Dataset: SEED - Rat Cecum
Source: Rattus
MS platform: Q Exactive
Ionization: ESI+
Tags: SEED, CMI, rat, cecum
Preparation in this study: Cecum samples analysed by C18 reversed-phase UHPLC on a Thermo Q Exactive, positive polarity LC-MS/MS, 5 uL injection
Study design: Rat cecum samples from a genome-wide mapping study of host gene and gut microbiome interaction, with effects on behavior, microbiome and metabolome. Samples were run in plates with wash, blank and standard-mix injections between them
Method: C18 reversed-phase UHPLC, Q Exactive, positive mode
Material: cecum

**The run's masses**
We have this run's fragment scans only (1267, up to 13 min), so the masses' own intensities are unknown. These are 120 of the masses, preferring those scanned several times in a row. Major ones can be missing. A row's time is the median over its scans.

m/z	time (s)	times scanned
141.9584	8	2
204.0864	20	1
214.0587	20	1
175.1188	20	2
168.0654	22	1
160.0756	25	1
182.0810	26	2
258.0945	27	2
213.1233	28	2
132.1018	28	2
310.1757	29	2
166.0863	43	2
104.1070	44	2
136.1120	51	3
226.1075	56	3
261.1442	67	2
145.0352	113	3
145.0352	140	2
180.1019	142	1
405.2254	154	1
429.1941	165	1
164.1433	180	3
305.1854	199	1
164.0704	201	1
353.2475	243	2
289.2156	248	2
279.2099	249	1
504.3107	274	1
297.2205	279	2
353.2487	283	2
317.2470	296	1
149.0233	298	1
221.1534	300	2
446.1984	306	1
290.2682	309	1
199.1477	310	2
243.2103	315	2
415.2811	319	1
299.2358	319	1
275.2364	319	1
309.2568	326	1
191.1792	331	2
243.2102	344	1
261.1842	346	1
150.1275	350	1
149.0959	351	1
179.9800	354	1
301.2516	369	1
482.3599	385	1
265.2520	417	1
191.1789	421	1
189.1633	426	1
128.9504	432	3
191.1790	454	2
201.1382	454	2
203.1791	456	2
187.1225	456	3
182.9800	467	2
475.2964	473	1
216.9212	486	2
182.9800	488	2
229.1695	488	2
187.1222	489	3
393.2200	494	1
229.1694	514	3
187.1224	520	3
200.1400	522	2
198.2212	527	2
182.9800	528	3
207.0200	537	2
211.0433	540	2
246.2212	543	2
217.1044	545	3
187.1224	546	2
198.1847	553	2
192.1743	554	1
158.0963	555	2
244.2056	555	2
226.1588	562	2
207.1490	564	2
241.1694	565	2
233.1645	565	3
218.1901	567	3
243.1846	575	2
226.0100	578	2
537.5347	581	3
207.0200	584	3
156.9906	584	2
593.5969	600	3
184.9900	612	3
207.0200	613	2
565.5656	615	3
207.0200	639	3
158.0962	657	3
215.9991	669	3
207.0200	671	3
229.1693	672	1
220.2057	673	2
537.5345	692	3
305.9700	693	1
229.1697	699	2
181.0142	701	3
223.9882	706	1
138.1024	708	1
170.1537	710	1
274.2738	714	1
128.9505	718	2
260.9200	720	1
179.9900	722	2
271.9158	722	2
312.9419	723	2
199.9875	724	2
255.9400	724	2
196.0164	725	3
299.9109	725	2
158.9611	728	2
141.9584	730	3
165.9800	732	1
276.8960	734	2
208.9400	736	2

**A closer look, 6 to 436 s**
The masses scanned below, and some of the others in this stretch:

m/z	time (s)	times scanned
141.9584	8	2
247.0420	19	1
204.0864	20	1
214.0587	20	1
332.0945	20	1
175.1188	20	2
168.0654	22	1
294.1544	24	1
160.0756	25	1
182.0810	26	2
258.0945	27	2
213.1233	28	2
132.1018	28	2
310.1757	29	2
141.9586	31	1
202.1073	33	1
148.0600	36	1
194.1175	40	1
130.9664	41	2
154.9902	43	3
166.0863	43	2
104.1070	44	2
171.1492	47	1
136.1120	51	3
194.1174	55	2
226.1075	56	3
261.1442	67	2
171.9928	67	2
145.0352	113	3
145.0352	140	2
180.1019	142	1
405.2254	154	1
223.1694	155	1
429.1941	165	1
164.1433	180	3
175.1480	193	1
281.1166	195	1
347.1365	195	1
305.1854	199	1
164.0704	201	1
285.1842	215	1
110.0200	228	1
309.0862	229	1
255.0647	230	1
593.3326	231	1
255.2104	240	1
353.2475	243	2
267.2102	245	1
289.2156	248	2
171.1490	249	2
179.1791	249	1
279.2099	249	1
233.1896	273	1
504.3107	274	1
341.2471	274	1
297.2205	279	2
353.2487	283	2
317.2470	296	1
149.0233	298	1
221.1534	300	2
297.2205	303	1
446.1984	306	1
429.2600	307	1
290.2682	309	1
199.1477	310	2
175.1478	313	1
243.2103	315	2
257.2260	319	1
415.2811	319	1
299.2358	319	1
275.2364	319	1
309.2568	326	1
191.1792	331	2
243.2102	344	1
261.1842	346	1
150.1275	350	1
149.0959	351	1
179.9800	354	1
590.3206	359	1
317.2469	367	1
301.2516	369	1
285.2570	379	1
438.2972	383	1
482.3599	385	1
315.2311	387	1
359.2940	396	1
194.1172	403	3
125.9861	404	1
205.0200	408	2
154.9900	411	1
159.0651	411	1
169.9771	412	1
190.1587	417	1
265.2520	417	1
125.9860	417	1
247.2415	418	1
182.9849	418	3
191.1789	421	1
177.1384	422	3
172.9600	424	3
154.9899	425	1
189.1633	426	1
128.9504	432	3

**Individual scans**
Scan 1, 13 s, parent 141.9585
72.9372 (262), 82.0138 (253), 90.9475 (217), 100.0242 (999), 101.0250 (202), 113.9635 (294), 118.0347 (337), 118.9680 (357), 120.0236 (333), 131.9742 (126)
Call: Reads as inorganic or metal-containing ion.

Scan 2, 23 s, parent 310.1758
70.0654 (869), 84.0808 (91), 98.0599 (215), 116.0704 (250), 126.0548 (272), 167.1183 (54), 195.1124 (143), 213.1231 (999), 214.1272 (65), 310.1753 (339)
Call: [M+H]+ of C15H23N3O4; probably Pro-Pro-Pro, O=C(O)C1CCCN1C(=O)C1CCCN1C(=O)C1CCCN1 or a near isomer. Likely class: Polypeptides.
Annotated peaks:
  m/z 70.0654 C4H8N+
  m/z 84.0808 C5H10N+
  m/z 98.0599 C5H8NO+
  m/z 116.0704 C5H10NO2+
  m/z 126.0548 C6H8NO2+
  m/z 167.1183 C9H15N2O+
  m/z 195.1124 C10H15N2O2+
  m/z 213.1231 C10H17N2O3+
  m/z 310.1753 C15H24N3O4+ (precursor)

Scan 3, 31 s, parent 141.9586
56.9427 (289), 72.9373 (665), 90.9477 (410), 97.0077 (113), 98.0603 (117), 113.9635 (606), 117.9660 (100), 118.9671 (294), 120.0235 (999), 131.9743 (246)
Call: Reads as inorganic or metal-containing ion.

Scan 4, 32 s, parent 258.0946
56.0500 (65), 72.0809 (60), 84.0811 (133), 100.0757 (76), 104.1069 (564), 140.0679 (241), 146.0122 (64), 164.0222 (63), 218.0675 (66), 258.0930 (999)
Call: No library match. Formula candidates: C9H17NNaO6+, score 0.34. Fragments with one fitting formula: 104.1069 C5H14NO+, 100.0757 C5H10NO+, 84.0811 C5H10N+, 72.0809 C4H10N+, 56.0500 C3H6N+. Commonly read as 104.1069 (choline), 84.0811 (lysine or pipecolate immonium), though other structures fit.

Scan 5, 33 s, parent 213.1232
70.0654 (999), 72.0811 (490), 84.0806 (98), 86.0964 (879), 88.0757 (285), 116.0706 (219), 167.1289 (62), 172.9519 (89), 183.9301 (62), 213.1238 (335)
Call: Tentatively Pro-Pro, O=C(O)C1CCCN1C(=O)C1CCCN1 or a related isomer (C10H16N2O3, [M+H]+). Likely class: Carboxylic acids and derivatives.
Annotated peaks:
  m/z 70.0654 C4H8N+
  m/z 72.0811 C4H10N+
  m/z 84.0806 C5H10N+
  m/z 86.0964 C5H12N+
  m/z 88.0757 C4H10NO+
  m/z 116.0706 C5H10NO2+
  m/z 213.1238 C10H17N2O3+ (precursor)

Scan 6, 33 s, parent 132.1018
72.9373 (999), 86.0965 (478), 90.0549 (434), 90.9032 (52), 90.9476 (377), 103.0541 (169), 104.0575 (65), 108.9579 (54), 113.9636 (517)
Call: Likely formula C6H13NO2 ([M+H]+, ion C6H14NO2+). Some main peaks are unassigned, so the spectrum may be mixed.

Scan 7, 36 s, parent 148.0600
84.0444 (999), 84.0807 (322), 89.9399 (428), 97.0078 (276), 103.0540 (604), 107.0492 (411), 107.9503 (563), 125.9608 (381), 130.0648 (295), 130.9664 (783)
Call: Likely glutamic acid, NC(CCC(=O)O)C(=O)O (C5H9NO4, [M+H]+). Some main peaks are unassigned, so the spectrum may be mixed.

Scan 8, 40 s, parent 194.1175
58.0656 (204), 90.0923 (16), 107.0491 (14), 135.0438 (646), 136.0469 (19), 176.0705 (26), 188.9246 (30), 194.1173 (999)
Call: Tentatively (4-carboxyphenyl)methyl-trimethylazanium, C[N+](C)(C)Cc1ccc(C(=O)O)cc1 (C11H16NO2, [M]+).
Annotated peaks:
  m/z 58.0656 C3H8N+
  m/z 135.0438 C8H7O2+
  m/z 194.1173 C11H16NO2+ (precursor)
Possible structures for C11H16NO2 [M]+ (probability):
  (4-carboxyphenyl)methyl-trimethylazanium, C[N+](C)(C)Cc1ccc(C(=O)O)cc1 (0.57)
  (3-carboxyphenyl)methyl-trimethylazanium, C[N+](C)(C)Cc1cccc(C(=O)O)c1 (0.06)
  none of these (0.37)

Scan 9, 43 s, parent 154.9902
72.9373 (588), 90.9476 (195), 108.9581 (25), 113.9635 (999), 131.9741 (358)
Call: Reads as inorganic or metal-containing ion.

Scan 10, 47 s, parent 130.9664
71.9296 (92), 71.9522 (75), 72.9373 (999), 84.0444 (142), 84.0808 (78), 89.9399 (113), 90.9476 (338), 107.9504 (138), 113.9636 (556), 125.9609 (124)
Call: Reads as inorganic or metal-containing ion.

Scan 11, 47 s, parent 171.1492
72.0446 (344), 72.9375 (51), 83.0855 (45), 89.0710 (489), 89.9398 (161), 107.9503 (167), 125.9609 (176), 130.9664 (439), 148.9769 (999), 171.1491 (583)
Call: Ion formula probably C9H19N2O+. Some main peaks are unassigned, so the spectrum may be mixed.

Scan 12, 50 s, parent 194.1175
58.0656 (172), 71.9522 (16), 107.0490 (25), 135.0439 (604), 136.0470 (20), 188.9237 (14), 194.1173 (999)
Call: Tentatively (4-carboxyphenyl)methyl-trimethylazanium, C[N+](C)(C)Cc1ccc(C(=O)O)cc1 (C11H16NO2, [M]+).
Annotated peaks:
  m/z 58.0656 C3H8N+
  m/z 107.0490 C7H7O+
  m/z 135.0439 C8H7O2+
  m/z 194.1173 C11H16NO2+ (precursor)
Possible structures for C11H16NO2 [M]+ (probability):
  (4-carboxyphenyl)methyl-trimethylazanium, C[N+](C)(C)Cc1ccc(C(=O)O)cc1 (0.58)
  (3-carboxyphenyl)methyl-trimethylazanium, C[N+](C)(C)Cc1cccc(C(=O)O)c1 (0.06)
  none of these (0.36)

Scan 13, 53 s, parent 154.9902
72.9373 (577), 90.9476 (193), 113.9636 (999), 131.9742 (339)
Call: Reads as inorganic or metal-containing ion.

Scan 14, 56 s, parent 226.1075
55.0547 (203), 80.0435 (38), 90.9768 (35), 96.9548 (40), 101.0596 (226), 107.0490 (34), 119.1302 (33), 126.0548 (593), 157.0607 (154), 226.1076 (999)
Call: Ion formula probably C11H16NO4+.
Annotated peaks:
  m/z 55.0547 C4H7+
  m/z 101.0596 C5H9O2+
  m/z 107.0490 C7H7O+
  m/z 126.0548 C6H8NO2+
  m/z 226.1076 C11H16NO4+ (precursor)
Possible structures for C11H15NO4 [M+H]+ (probability):
  5-(3-hydroxy-2-methyl-4-oxo-1-pyridinyl)pentanoic acid, Cc1c(O)c(=O)ccn1CCCCC(=O)O (0.35)
  none of these (0.65)

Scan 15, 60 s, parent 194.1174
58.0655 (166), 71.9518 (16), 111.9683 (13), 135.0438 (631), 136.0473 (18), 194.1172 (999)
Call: Tentatively (4-carboxyphenyl)methyl-trimethylazanium, C[N+](C)(C)Cc1ccc(C(=O)O)cc1 (C11H16NO2, [M]+).
Annotated peaks:
  m/z 58.0655 C3H8N+
  m/z 135.0438 C8H7O2+
  m/z 194.1172 C11H16NO2+ (precursor)
Possible structures for C11H16NO2 [M]+ (probability):
  (4-carboxyphenyl)methyl-trimethylazanium, C[N+](C)(C)Cc1ccc(C(=O)O)cc1 (0.58)
  (3-carboxyphenyl)methyl-trimethylazanium, C[N+](C)(C)Cc1cccc(C(=O)O)c1 (0.06)
  none of these (0.36)

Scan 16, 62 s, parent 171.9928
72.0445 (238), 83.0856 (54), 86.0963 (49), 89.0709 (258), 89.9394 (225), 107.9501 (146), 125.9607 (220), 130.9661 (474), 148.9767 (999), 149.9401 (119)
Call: Reads as inorganic or metal-containing ion.

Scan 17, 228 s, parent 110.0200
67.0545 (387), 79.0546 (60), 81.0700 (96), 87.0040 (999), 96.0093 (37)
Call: Reads as inorganic or metal-containing ion. This scan alone may not settle the call.

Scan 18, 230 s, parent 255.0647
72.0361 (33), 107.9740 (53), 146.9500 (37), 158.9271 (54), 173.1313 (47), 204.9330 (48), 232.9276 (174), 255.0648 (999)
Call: Ion formula probably C15H11O4+. This scan alone may not settle the call.

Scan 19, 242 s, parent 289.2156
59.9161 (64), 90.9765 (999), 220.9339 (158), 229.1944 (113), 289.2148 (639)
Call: Ion formula C19H29O2+; adduct and structure open. This scan alone may not settle the call. Some main peaks are unassigned, so the spectrum may be mixed.

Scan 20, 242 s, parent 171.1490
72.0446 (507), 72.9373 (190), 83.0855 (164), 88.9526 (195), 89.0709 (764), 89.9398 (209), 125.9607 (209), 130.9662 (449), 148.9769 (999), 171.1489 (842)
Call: Ion formula probably C9H19N2O+.

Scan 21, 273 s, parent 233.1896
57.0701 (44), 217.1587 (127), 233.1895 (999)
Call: Likely formula C16H24O ([M+H]+, ion C16H25O+).
Annotated peaks:
  m/z 57.0701 C4H9+
  m/z 217.1587 C15H21O+
  m/z 233.1895 C16H25O+ (precursor)
Possible structures for C16H24O [M+H]+ (probability):
  1-(3,5-ditert-butylphenyl)ethanone, CC(=O)c1cc(C(C)(C)C)cc(C(C)(C)C)c1 (0.08)
  2,6-ditert-butyl-4-ethenylphenol, C=Cc1cc(C(C)(C)C)c(O)c(C(C)(C)C)c1 (0.08)
  none of these (0.84)

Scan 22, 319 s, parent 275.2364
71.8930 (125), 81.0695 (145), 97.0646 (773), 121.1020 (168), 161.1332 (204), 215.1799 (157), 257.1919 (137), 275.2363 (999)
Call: Ion formula probably C19H31O+.
Annotated peaks:
  m/z 81.0695 C6H9+
  m/z 97.0646 C6H9O+
  m/z 121.1020 C9H13+
  m/z 161.1332 C12H17+
  m/z 215.1799 C16H23+
  m/z 275.2363 C19H31O+ (precursor)
Possible structures for C19H30O [M+H]+ (probability):
  CC1CCC2C(CCC3C2CCC2(C)CC(=O)CC32)C1 (0.16)
  CC12CCC3C(CCC4CCCCC43C)C1CC(=O)C2 (0.12)
  CCC1C2CCC3=CC(=O)CCC3C2CCC1(C)CC (0.12)
  CCC1(C)CCC2C(CCC3=CC(=O)CCC32C)C1C (0.11)
  none of these (0.49)

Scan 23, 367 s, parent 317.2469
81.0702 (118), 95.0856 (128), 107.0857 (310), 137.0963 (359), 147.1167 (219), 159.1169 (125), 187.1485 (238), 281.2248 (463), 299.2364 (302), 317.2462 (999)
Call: Likely formula C21H32O2 ([M+H]+, ion C21H33O2+). Likely class: Steroids and steroid derivatives.
Annotated peaks:
  m/z 81.0702 C6H9+
  m/z 95.0856 C7H11+
  m/z 107.0857 C8H11+
  m/z 137.0963 C9H13O+
  m/z 147.1167 C11H15+
  m/z 159.1169 C12H15+
  m/z 187.1485 C14H19+
  m/z 299.2364 C21H31O+
  m/z 317.2462 C21H33O2+ (precursor)
Possible structures for C21H32O2 [M+H]+ (probability):
  5beta-pregnan-3,20-dione, CC(=O)C1CCC2C3CCC4CC(=O)CCC4(C)C3CCC12C (0.36)
  CC1=C2CC(O)CCC2(C)C2CCC3(C)C(=O)C(C)CC3C2C1 (0.11)
  CC1=C2CCC3C(CCC4(C)C3CCC4(C)O)C2(C)CCC1=O (0.05)
  Aglawone, CC=C1C(=O)CC2C3CCC4CC(O)CCC4(C)C3CCC12C (0.04)
  CC(=O)C1(C)CCC2C3CCC4CC(O)CCC45C(CC21C)C35 (0.04)
  none of these (0.40)

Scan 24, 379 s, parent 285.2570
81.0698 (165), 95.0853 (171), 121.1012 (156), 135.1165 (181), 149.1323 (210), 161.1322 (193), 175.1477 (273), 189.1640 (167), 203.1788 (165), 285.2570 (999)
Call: [M+H-2H2O]+ of C21H36O2; probably pregnanediol, CC(O)C1CCC2C3CCC4CC(O)CCC4(C)C3CCC12C or a near isomer.
Annotated peaks:
  m/z 81.0698 C6H9+
  m/z 95.0853 C7H11+
  m/z 121.1012 C9H13+
  m/z 135.1165 C10H15+
  m/z 149.1323 C11H17+
  m/z 161.1322 C12H17+
  m/z 175.1477 C13H19+
  m/z 189.1640 C14H21+
  m/z 203.1788 C15H23+
  m/z 285.2570 C21H33+ (precursor)
Possible structures for C21H36O2 [M+H-2H2O]+ (probability):
  pregnanediol, CC(O)C1CCC2C3CCC4CC(O)CCC4(C)C3CCC12C (0.26)
  none of these (0.74)

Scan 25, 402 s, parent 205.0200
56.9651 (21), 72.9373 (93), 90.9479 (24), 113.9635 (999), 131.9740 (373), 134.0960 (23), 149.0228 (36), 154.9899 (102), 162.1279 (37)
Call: Reads as inorganic or metal-containing ion.

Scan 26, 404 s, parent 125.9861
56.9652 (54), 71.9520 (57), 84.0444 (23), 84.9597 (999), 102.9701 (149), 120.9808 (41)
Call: Reads as calcium adduct ion (CaC3H4NO2+).

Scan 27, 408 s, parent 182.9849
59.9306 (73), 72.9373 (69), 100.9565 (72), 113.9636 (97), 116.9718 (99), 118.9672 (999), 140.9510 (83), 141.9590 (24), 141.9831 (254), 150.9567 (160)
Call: Reads as inorganic or metal-containing ion.

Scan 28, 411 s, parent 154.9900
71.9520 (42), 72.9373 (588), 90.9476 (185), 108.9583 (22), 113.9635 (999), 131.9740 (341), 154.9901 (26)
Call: Reads as inorganic or metal-containing ion.

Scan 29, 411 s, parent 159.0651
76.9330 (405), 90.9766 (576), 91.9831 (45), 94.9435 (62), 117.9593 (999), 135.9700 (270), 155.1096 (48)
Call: Reads as inorganic or metal-containing ion.

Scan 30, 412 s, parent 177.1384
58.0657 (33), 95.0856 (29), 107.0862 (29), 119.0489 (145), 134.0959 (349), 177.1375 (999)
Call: Likely formula C11H16N2 ([M+H]+, ion C11H17N2+).
Annotated peaks:
  m/z 58.0657 C3H8N+
  m/z 95.0856 C7H11+
  m/z 107.0862 C8H11+
  m/z 134.0959 C9H12N+
  m/z 177.1375 C11H17N2+ (precursor)
Possible structures for C11H16N2 [M+H]+ (probability):
  1-(3-Methylphenyl)piperazine, Cc1cccc(N2CCNCC2)c1 (0.20)
  1-(4-methylphenyl)piperazine, Cc1ccc(N2CCNCC2)cc1 (0.05)
  Ortho-Methylphenylpiperazine, Cc1ccccc1N1CCNCC1 (0.03)
  1-methyl-3-phenylpiperazine, CN1CCNC(c2ccccc2)C1 (0.03)
  none of these (0.69)

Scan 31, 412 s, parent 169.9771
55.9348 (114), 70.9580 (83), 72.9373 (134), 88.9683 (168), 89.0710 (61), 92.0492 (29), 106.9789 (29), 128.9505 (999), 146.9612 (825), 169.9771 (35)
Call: Reads as inorganic or metal-containing ion.

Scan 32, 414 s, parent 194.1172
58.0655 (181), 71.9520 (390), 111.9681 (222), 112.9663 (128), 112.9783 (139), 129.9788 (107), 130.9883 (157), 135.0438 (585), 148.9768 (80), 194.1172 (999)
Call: Likely formula C11H16NO2 ([M]+, ion C11H16NO2+).

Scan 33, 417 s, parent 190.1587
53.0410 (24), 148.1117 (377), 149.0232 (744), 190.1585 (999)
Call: Ion formula probably C13H20N+.

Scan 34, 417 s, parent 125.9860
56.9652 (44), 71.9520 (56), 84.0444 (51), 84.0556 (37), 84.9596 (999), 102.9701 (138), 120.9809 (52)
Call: Reads as calcium adduct ion (CaC3H4NO2+).

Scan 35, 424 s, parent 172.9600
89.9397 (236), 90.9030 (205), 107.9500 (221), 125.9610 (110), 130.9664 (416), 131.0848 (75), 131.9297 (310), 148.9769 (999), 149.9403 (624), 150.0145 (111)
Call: Reads as inorganic or metal-containing ion.

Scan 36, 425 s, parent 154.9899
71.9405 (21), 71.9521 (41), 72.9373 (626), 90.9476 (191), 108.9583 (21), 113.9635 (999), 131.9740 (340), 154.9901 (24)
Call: Reads as inorganic or metal-containing ion.

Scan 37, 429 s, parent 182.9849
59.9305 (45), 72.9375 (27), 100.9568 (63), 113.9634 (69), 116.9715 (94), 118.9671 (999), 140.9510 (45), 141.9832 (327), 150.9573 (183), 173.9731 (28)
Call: Reads as inorganic or metal-containing ion.

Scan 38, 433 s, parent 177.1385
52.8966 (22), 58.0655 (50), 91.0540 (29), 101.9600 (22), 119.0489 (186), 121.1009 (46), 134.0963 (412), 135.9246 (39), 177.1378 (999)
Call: Likely formula C11H16N2 ([M+H]+, ion C11H17N2+).
Annotated peaks:
  m/z 58.0655 C3H8N+
  m/z 91.0540 C7H7+
  m/z 121.1009 C9H13+
  m/z 134.0963 C9H12N+
  m/z 177.1378 C11H17N2+ (precursor)
Possible structures for C11H16N2 [M+H]+ (probability):
  1-(3-Methylphenyl)piperazine, Cc1cccc(N2CCNCC2)c1 (0.20)
  1-(4-methylphenyl)piperazine, Cc1ccc(N2CCNCC2)cc1 (0.05)
  Ortho-Methylphenylpiperazine, Cc1ccccc1N1CCNCC1 (0.03)
  1-methyl-3-phenylpiperazine, CN1CCNC(c2ccccc2)C1 (0.03)
  none of these (0.69)

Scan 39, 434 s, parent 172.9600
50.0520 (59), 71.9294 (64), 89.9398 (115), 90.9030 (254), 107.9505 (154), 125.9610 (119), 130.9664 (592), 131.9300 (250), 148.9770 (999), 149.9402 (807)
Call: Reads as inorganic or metal-containing ion.

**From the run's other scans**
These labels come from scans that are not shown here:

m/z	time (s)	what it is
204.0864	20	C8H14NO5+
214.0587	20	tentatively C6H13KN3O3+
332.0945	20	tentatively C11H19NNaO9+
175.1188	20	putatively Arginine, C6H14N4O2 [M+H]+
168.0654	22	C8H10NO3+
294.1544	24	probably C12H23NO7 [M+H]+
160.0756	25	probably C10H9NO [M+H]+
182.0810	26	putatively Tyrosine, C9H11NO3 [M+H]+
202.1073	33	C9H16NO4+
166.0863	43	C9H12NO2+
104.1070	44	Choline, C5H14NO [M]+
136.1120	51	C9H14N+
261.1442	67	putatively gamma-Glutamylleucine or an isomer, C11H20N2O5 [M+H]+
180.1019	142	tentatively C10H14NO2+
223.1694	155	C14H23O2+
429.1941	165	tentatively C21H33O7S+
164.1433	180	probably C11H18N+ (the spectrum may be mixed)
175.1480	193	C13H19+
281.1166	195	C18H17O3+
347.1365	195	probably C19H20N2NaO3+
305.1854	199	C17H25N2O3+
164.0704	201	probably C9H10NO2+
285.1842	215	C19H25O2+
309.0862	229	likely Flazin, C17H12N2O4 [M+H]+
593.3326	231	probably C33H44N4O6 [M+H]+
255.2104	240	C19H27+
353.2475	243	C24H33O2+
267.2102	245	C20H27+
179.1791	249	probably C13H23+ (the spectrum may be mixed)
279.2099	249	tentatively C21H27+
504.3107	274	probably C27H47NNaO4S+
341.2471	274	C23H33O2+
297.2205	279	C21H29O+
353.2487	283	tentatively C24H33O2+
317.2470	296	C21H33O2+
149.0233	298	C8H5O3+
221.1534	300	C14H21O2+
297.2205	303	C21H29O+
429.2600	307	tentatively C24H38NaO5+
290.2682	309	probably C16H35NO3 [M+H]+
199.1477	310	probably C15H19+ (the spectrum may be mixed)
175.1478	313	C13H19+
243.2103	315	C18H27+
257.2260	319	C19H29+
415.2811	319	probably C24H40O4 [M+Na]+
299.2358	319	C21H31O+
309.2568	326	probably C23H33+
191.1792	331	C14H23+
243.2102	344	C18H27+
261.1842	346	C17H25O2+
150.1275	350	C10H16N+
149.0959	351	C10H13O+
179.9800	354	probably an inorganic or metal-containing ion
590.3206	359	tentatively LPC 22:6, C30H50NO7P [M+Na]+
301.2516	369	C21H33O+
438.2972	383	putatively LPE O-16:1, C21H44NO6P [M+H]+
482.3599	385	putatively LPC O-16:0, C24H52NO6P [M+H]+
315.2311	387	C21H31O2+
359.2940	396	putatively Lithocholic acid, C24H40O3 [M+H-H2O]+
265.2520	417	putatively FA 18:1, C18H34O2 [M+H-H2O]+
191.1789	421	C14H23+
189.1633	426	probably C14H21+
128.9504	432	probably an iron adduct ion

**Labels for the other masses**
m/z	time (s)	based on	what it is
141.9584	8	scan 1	probably an inorganic or metal-containing ion
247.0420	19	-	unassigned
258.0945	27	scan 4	unassigned
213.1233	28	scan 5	tentatively Pro-Pro or an isomer, C10H16N2O3 [M+H]+
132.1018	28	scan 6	probably C6H13NO2 [M+H]+ (the spectrum may be mixed)
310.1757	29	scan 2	likely Pro-Pro-Pro or an isomer, C15H23N3O4 [M+H]+
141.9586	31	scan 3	probably an inorganic or metal-containing ion
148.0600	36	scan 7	likely glutamic acid, C5H9NO4 [M+H]+ (the spectrum may be mixed)
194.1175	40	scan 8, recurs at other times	tentatively (4-carboxyphenyl)methyl-trimethylazanium, C11H16NO2 [M]+, usually a lab contaminant (perhaps background, or a peak's tail)
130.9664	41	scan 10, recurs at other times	probably an inorganic or metal-containing ion (perhaps background, or a peak's tail)
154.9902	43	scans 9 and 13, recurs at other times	probably an inorganic or metal-containing ion (perhaps background, or a peak's tail)
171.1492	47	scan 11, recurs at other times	tentatively C9H19N2O+ (the spectrum may be mixed) (perhaps background, or a peak's tail)
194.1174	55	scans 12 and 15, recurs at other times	tentatively (4-carboxyphenyl)methyl-trimethylazanium, C11H16NO2 [M]+, usually a lab contaminant (perhaps background, or a peak's tail)
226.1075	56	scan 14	tentatively C11H16NO4+
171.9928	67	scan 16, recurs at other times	probably an inorganic or metal-containing ion (perhaps background, or a peak's tail)
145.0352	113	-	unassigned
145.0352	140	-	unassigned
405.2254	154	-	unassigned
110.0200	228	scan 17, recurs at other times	probably an inorganic or metal-containing ion (perhaps background, or a peak's tail)
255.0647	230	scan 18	tentatively C15H11O4+
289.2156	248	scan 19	probably C19H29O2+ (the spectrum may be mixed)
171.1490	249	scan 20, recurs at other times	tentatively C9H19N2O+ (perhaps background, or a peak's tail)
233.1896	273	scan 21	probably C16H24O [M+H]+
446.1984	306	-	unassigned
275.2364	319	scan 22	tentatively C19H31O+
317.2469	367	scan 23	probably C21H32O2 [M+H]+
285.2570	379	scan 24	likely pregnanediol or an isomer, C21H36O2 [M+H-2H2O]+
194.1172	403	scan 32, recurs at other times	probably C11H16NO2 [M]+ (perhaps background, or a peak's tail)
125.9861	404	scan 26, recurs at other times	probably a calcium adduct ion (perhaps background, or a peak's tail)
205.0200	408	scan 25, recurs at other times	probably an inorganic or metal-containing ion (perhaps background, or a peak's tail)
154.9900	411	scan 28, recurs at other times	probably an inorganic or metal-containing ion (perhaps background, or a peak's tail)
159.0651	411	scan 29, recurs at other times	probably an inorganic or metal-containing ion (perhaps background, or a peak's tail)
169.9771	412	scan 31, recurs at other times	probably an inorganic or metal-containing ion (perhaps background, or a peak's tail)
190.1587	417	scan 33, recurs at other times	tentatively C13H20N+ (perhaps background, or a peak's tail)
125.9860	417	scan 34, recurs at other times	probably a calcium adduct ion (perhaps background, or a peak's tail)
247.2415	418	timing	probably [M+H-2H2O]+ of the molecule that gives 265.2520 (putatively FA 18:1)
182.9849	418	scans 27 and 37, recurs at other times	probably an inorganic or metal-containing ion (perhaps background, or a peak's tail)
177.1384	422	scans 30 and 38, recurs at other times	probably C11H16N2 [M+H]+ (perhaps background, or a peak's tail)
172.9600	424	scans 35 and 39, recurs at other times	probably an inorganic or metal-containing ion (perhaps background, or a peak's tail)
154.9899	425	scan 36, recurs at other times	probably an inorganic or metal-containing ion (perhaps background, or a peak's tail)

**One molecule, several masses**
- At 417 s, 2 masses probably come from one molecule, putatively FA 18:1 (C18H34O2): 265.2520 [M+H-H2O]+ and 247.2415 [M+H-2H2O]+.